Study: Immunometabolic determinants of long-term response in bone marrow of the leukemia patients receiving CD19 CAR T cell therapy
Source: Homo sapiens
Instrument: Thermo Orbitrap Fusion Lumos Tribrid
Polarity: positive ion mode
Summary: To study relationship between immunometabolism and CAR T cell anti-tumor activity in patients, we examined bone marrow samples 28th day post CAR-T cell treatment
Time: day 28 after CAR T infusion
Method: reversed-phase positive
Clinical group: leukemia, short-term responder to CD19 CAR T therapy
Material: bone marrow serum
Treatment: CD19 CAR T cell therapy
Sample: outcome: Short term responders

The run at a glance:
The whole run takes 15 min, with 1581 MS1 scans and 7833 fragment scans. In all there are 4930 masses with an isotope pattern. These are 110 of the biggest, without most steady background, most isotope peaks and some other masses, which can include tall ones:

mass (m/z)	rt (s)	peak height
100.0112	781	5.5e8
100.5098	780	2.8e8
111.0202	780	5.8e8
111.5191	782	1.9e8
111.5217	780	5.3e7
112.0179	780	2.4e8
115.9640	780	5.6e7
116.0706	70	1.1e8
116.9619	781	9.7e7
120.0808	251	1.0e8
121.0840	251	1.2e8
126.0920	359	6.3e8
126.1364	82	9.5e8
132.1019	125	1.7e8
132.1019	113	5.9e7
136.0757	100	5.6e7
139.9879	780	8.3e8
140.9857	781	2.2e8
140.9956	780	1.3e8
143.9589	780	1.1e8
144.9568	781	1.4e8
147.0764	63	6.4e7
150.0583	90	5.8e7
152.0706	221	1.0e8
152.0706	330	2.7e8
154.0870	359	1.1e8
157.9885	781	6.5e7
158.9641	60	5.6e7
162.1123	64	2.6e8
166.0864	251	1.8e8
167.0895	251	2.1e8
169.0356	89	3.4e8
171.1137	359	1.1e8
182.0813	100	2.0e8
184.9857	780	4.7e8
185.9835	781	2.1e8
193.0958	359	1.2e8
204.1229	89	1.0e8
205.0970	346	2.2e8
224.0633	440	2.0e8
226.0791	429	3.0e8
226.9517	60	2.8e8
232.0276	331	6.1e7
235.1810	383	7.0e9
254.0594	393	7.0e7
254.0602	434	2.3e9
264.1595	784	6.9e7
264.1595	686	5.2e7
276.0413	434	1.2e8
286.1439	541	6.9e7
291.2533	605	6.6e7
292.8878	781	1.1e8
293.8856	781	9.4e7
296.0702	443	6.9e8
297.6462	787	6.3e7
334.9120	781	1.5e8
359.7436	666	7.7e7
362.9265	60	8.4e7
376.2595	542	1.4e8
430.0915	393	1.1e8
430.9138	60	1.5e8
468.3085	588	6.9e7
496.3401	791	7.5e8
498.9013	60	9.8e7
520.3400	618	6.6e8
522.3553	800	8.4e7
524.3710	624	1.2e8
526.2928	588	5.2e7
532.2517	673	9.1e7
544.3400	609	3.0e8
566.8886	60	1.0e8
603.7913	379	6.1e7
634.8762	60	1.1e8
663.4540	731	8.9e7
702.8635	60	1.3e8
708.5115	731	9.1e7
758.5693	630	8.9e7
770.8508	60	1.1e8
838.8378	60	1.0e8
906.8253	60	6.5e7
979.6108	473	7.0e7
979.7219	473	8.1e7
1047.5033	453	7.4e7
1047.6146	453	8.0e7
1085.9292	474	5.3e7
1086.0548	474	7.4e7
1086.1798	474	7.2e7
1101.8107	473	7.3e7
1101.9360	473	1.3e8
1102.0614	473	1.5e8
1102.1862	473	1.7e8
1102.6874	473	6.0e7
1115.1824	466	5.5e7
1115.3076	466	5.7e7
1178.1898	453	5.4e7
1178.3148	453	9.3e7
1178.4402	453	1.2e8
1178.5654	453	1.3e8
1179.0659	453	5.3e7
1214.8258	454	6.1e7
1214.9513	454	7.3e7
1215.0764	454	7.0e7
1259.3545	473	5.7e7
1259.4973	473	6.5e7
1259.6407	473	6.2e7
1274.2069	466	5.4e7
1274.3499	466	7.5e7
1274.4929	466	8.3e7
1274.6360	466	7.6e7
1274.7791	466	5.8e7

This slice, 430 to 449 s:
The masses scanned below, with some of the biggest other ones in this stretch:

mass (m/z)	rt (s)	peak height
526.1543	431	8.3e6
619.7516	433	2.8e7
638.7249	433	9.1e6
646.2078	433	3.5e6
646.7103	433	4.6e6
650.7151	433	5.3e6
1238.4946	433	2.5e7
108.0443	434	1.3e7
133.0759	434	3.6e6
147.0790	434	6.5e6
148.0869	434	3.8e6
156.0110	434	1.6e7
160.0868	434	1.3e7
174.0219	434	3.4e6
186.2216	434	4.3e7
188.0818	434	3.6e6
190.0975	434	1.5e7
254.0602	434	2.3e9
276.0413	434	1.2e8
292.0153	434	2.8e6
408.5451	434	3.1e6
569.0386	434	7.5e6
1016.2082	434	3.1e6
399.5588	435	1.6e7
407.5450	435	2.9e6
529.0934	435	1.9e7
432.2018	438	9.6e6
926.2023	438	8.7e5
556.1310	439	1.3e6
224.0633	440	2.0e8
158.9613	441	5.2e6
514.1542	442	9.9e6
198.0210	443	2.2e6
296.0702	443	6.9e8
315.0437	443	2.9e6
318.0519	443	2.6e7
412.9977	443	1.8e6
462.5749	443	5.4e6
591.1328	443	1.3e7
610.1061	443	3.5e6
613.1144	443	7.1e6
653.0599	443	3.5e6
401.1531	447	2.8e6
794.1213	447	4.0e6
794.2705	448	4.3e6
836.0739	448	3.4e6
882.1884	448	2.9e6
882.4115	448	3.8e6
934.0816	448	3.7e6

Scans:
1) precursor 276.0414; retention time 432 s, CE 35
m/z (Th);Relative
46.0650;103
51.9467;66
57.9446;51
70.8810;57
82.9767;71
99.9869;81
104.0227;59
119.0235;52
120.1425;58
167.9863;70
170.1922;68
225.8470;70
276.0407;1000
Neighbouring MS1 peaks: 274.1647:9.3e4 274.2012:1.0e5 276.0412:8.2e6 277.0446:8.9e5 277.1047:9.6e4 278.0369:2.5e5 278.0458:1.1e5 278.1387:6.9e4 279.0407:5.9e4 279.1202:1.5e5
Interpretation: Composition C10H11N3NaO3S+; not identified further. This ion alone may not settle the call.

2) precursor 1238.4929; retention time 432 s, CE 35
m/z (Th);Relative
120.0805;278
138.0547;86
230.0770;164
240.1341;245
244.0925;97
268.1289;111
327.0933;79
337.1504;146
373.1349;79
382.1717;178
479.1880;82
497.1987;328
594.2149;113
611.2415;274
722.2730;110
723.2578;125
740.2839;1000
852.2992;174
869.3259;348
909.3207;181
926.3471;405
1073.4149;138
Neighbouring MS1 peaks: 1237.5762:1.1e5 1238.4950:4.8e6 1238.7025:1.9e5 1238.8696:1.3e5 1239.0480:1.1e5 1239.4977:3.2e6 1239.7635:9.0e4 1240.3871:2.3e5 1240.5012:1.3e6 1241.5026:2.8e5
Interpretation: Fragments with one fitting formula: 138.0547 C7H8NO2+, 120.0805 C8H10N+. No formula scored well. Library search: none.

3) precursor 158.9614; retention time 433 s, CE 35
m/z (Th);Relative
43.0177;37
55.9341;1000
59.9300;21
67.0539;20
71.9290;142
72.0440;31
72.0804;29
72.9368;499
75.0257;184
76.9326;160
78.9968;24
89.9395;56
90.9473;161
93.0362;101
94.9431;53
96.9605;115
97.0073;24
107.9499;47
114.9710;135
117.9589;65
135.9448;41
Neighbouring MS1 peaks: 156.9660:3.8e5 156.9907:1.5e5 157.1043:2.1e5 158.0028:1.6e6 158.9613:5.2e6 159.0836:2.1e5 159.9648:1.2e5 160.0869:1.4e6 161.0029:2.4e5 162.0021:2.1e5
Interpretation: Likely salt cluster ion.

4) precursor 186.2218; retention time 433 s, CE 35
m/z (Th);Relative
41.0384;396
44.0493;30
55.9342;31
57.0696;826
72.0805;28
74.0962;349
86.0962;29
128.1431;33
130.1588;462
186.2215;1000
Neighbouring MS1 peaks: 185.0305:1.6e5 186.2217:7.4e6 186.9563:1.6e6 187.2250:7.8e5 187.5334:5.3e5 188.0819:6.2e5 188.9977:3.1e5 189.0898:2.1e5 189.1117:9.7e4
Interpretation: Level 2: Tributylamine | C12H27N | [M+H]+ | C(CC)CN(CCCC)CCCC A positional isomer or stereoisomer could give the same spectrum.

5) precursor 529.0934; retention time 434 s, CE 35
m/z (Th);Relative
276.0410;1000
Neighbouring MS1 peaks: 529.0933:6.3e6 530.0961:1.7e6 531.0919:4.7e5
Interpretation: Appears at about the same time as scan 1, and the two masses fit one molecule, C10H11N3O3S, as [M+Na]+ there and [2M+Na]+ here. So this ion is probably C20H22N6NaO6S2+.

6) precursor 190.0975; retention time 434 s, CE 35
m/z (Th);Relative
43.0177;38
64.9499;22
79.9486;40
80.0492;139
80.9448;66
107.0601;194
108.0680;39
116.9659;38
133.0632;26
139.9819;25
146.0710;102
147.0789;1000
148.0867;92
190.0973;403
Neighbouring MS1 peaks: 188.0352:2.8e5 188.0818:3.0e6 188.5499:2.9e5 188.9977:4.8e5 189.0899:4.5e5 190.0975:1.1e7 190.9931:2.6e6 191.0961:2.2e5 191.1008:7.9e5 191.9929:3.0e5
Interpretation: Assigned ions: 148.0867 C8H10N3+, 146.0710 C8H8N3+, 107.0601 C6H7N2+, 80.0492 C5H6N+. Ion formula probably C10H12N3O+.
Candidates for C10H11N3O [M+H]+, with the chance of each: 1-(6-amino-1H-benzimidazol-2-yl)propan-2-one, CC(=O)Cc1nc2ccc(N)cc2[nH]1 21%; other 79%

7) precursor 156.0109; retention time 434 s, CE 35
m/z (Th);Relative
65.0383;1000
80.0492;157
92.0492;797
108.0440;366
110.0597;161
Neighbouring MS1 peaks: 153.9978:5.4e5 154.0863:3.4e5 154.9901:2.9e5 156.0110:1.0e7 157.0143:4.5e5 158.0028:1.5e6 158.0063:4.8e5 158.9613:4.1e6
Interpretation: Composition C6H6NO2S+; not identified further. Possibly formed in the source.

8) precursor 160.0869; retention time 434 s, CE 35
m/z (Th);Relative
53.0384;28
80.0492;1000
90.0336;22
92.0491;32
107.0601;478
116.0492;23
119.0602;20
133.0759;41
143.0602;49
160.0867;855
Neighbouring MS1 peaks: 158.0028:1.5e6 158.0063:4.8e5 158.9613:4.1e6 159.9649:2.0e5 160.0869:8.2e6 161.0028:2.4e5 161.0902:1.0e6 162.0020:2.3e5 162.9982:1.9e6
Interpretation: Assigned product ions: 143.0602 C9H7N2+, 133.0759 C8H9N2+, 107.0601 C6H7N2+, 92.0491 C6H6N+, 80.0492 C5H6N+, 53.0384 C4H5+. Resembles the [M+H]+ spectrum of 6-Aminoindazole (Nc1ccc2c[nH]nc2c1, m/z 134.0713); the precursor differs by +C2H2. 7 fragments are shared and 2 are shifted. That gives C9H9N3 ([M+H]+). Likely change: C2H2 more (two carbons and a double bond). The link is tentative.

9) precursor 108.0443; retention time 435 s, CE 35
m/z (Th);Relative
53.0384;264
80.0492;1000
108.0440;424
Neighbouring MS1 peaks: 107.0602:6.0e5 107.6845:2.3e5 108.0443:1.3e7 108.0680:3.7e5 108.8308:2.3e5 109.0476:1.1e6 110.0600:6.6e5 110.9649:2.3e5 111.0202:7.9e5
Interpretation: Appears at about the same time as scan 7, which has this ion among its fragments, so it may be a piece broken off in the ion source. Going by this scan only: Composition C6H6NO+; not identified further. Possibly formed in the source.

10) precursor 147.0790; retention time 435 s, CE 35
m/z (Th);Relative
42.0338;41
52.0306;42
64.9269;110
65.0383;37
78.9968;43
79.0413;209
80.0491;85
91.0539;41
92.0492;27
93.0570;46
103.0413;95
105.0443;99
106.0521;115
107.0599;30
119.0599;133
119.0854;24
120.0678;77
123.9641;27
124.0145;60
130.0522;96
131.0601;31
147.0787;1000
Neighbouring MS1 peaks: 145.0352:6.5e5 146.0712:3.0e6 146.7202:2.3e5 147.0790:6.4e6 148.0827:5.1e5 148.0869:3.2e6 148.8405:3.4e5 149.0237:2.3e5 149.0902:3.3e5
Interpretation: Elutes with scan 6, which has this ion among its fragments, so it may be a piece formed before the scan. From this scan alone: Precursor loses NH3 to 130.0522, HCN to 120.0678. Fragments with one fitting formula: 119.0599 C7H7N2+, 105.0443 C6H5N2+, 91.0539 C7H7+, 80.0491 C5H6N+, 65.0383 C5H5+. No formula scored well. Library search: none.

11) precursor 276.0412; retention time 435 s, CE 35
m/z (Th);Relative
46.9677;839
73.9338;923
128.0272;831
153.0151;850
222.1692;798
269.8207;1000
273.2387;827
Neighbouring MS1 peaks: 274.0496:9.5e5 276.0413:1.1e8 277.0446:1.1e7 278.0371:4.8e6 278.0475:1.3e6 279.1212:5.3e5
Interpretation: Appears at about the same time as scan 5, and together they fit one molecule, C10H11N3O3S, as [2M+Na]+ there and [M+Na]+ here. That would make the ion C10H11N3NaO3S+.

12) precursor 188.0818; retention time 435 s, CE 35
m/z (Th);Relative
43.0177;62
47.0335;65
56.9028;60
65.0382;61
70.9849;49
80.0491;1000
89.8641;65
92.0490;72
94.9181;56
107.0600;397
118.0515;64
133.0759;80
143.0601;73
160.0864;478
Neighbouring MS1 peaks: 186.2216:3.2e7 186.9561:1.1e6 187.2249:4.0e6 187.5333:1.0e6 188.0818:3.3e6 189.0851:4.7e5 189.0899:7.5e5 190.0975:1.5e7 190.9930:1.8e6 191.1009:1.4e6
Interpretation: Composition C10H10N3O+; not identified further.

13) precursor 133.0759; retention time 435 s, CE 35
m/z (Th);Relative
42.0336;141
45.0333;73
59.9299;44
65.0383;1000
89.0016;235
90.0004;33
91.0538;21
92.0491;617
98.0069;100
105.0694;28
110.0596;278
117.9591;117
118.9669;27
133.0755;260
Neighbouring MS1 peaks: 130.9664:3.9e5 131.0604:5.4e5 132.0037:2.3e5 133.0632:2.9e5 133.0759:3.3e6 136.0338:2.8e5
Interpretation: Composition C8H9N2+; not identified further.

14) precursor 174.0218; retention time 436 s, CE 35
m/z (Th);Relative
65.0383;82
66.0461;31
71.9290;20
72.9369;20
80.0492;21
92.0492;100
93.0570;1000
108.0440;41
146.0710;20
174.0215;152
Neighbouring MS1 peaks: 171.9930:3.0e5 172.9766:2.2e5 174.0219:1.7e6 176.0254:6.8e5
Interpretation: Fragment formulas: 108.0440 C6H6NO+, 92.0492 C6H6N+, 65.0383 C5H5+. C6H8NO3S+; most likely C6H7NO3S as [M+H]+. No structure assigned.
Candidates for C6H7NO3S [M+H]+, with the chance of each: Metanilic acid, Nc1cccc(S(=O)(=O)O)c1 29%; Sulfanilic acid, Nc1ccc(S(=O)(=O)O)cc1 10%; other 61%

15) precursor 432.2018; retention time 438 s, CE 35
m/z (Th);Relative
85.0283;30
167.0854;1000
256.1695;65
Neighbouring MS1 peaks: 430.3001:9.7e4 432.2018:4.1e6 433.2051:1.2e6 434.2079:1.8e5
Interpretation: Composition C23H30NO7+; not identified further. Class: Organooxygen compounds.

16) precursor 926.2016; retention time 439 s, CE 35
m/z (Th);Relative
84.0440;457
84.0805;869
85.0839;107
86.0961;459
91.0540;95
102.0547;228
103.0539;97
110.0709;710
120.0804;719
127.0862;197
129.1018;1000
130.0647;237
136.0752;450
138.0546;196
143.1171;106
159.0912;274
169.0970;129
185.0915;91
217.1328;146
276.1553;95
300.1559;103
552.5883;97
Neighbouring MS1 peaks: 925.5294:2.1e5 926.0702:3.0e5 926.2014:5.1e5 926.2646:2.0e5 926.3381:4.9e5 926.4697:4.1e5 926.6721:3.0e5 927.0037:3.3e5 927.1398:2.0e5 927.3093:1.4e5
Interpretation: Fragments with one fitting formula: 129.1018 C6H13N2O+, 120.0804 C8H10N+, 110.0709 C5H8N3+, 86.0961 C5H12N+, 84.0805 C5H10N+. No formula scored well. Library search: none. The spectrum may be mixed.

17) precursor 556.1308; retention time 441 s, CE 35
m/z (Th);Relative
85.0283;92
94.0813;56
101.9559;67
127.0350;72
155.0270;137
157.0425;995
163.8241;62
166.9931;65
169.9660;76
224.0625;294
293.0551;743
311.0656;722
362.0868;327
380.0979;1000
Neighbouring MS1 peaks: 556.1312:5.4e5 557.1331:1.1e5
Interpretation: Precursor loses C6H8O6 to 380.0979. Fragments with one fitting formula: 85.0283 C4H5O2+. No formula scored well. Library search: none.

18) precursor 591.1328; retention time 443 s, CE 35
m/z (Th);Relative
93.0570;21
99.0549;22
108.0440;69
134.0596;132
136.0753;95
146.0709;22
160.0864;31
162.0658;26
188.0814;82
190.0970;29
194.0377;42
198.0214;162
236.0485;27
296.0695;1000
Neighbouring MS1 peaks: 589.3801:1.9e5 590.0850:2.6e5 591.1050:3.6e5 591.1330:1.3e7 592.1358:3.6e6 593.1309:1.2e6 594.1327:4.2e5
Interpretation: Best structure, with high confidence: Acetyl-sulfamethoxazole, CC(=O)Nc1ccc(S(=O)(=O)Nc2cc(C)on2)cc1 (C12H13N3O4S, [2M+H]+). Class: Benzene and substituted derivatives. This ion alone may not settle the call.

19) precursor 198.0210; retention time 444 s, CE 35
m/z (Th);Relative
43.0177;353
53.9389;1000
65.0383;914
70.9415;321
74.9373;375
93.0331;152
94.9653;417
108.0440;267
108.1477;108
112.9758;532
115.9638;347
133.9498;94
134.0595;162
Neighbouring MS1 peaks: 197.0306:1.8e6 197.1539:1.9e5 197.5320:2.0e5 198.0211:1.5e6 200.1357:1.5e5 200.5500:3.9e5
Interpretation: Comes out with scan 18, which has this ion among its fragments, so it may be a piece formed before the scan. Without that clue: Fragments with one fitting formula: 108.0440 C6H6NO+, 93.0331 C6H5O+, 65.0383 C5H5+, 43.0177 C2H3O+. No formula scored well. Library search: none.

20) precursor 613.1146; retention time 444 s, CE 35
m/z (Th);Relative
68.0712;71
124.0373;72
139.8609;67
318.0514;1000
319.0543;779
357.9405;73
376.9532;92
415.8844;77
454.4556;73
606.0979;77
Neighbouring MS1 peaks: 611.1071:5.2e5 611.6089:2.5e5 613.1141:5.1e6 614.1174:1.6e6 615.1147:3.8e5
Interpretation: Elutes with scan 18, and together they fit one molecule, C12H13N3O4S, as [2M+H]+ there and [2M+Na]+ here. Best structure, with high confidence: Acetyl-sulfamethoxazole, CC(=O)Nc1ccc(S(=O)(=O)Nc2cc(C)on2)cc1 (C12H13N3O4S, [2M+Na]+). This ion alone may not settle the call.

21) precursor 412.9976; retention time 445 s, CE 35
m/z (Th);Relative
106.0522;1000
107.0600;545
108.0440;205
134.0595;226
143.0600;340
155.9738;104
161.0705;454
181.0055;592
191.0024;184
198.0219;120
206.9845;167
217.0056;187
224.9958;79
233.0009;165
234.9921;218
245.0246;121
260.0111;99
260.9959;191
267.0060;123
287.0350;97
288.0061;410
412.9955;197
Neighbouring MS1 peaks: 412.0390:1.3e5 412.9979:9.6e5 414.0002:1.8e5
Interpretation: Fragments with one fitting formula: 143.0600 C9H7N2+, 108.0440 C6H6NO+, 107.0600 C6H7N2+. No formula scored well. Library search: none.

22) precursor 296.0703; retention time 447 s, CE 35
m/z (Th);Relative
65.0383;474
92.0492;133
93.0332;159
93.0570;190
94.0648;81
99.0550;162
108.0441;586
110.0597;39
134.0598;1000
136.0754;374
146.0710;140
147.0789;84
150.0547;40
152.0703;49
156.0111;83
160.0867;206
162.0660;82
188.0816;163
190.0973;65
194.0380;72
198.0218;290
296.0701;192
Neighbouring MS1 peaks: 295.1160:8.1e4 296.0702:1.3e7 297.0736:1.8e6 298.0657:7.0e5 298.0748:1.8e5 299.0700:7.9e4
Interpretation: Elutes with scan 18, and the two masses fit one molecule, C12H13N3O4S, as [2M+H]+ there and [M+H]+ here. [M+H]+ of Acetyl-sulfamethoxazole (C12H13N3O4S); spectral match. CC(=O)Nc1ccc(S(=O)(=O)Nc2cc(C)on2)cc1

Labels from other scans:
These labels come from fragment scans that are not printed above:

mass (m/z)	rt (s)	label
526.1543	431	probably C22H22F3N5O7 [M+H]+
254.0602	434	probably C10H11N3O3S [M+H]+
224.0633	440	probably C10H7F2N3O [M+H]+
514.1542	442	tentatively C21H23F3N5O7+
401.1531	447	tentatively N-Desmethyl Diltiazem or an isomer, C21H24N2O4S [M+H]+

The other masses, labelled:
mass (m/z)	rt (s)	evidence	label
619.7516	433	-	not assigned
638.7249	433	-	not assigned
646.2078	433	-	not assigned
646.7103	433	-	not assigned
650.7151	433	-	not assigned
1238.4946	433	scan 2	not assigned
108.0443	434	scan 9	C6H6NO+
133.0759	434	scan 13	C8H9N2+
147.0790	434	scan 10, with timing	probably an in-source fragment of the molecule that gives 190.0975 (tentatively C10H12N3O+)
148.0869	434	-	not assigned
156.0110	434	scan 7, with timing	probably [M+H-H2O]+ of the molecule that gives 174.0219 (C6H7NO3S)
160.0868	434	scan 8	probably C9H9N3 [M+H]+
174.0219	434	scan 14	probably C6H7NO3S [M+H]+
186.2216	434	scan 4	putatively Tributylamine, C12H27N [M+H]+, usually a lab contaminant
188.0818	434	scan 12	C10H10N3O+
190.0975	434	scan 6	tentatively C10H12N3O+
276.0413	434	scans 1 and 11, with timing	probably [M+Na]+ of the molecule that gives 254.0602 (C10H11N3O3S)
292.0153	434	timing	probably [M+K]+ of the molecule that gives 254.0602 (C10H11N3O3S)
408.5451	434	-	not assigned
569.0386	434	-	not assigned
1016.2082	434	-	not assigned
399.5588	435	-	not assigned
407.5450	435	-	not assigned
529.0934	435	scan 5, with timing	probably [2M+Na]+ of the molecule that gives 254.0602 (C10H11N3O3S)
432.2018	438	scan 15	C23H30NO7+
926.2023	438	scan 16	not assigned
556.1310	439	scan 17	not assigned
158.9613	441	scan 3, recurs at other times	probably a salt cluster ion (perhaps background, or a peak's tail)
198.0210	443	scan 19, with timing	probably an in-source fragment of the molecule that gives 296.0702 (putatively Acetyl-sulfamethoxazole)
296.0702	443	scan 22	putatively Acetyl-sulfamethoxazole, C12H13N3O4S [M+H]+
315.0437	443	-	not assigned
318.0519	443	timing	probably [M+Na]+ of the molecule that gives 296.0702 (putatively Acetyl-sulfamethoxazole)
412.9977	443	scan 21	not assigned
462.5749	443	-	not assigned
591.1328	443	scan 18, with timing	probably [2M+H]+ of the molecule that gives 296.0702 (putatively Acetyl-sulfamethoxazole)
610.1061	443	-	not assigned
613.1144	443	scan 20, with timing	probably [2M+Na]+ of the molecule that gives 296.0702 (putatively Acetyl-sulfamethoxazole)
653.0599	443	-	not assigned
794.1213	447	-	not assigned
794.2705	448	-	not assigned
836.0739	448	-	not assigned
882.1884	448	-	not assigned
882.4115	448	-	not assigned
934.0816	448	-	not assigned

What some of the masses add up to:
- At 434 s, 2 masses probably come from one molecule, C6H7NO3S: 174.0219 [M+H]+ and 156.0110 [M+H-H2O]+.
- At 434 s, 4 masses probably come from one molecule, C10H11N3O3S: 254.0602 [M+H]+, 276.0413 [M+Na]+, 292.0153 [M+K]+ and 529.0934 [2M+Na]+.
- At 443 s, 5 masses probably come from one molecule, putatively Acetyl-sulfamethoxazole (C12H13N3O4S): 296.0702 [M+H]+, 318.0519 [M+Na]+, 591.1328 [2M+H]+, 613.1144 [2M+Na]+ and 198.0210 fragment.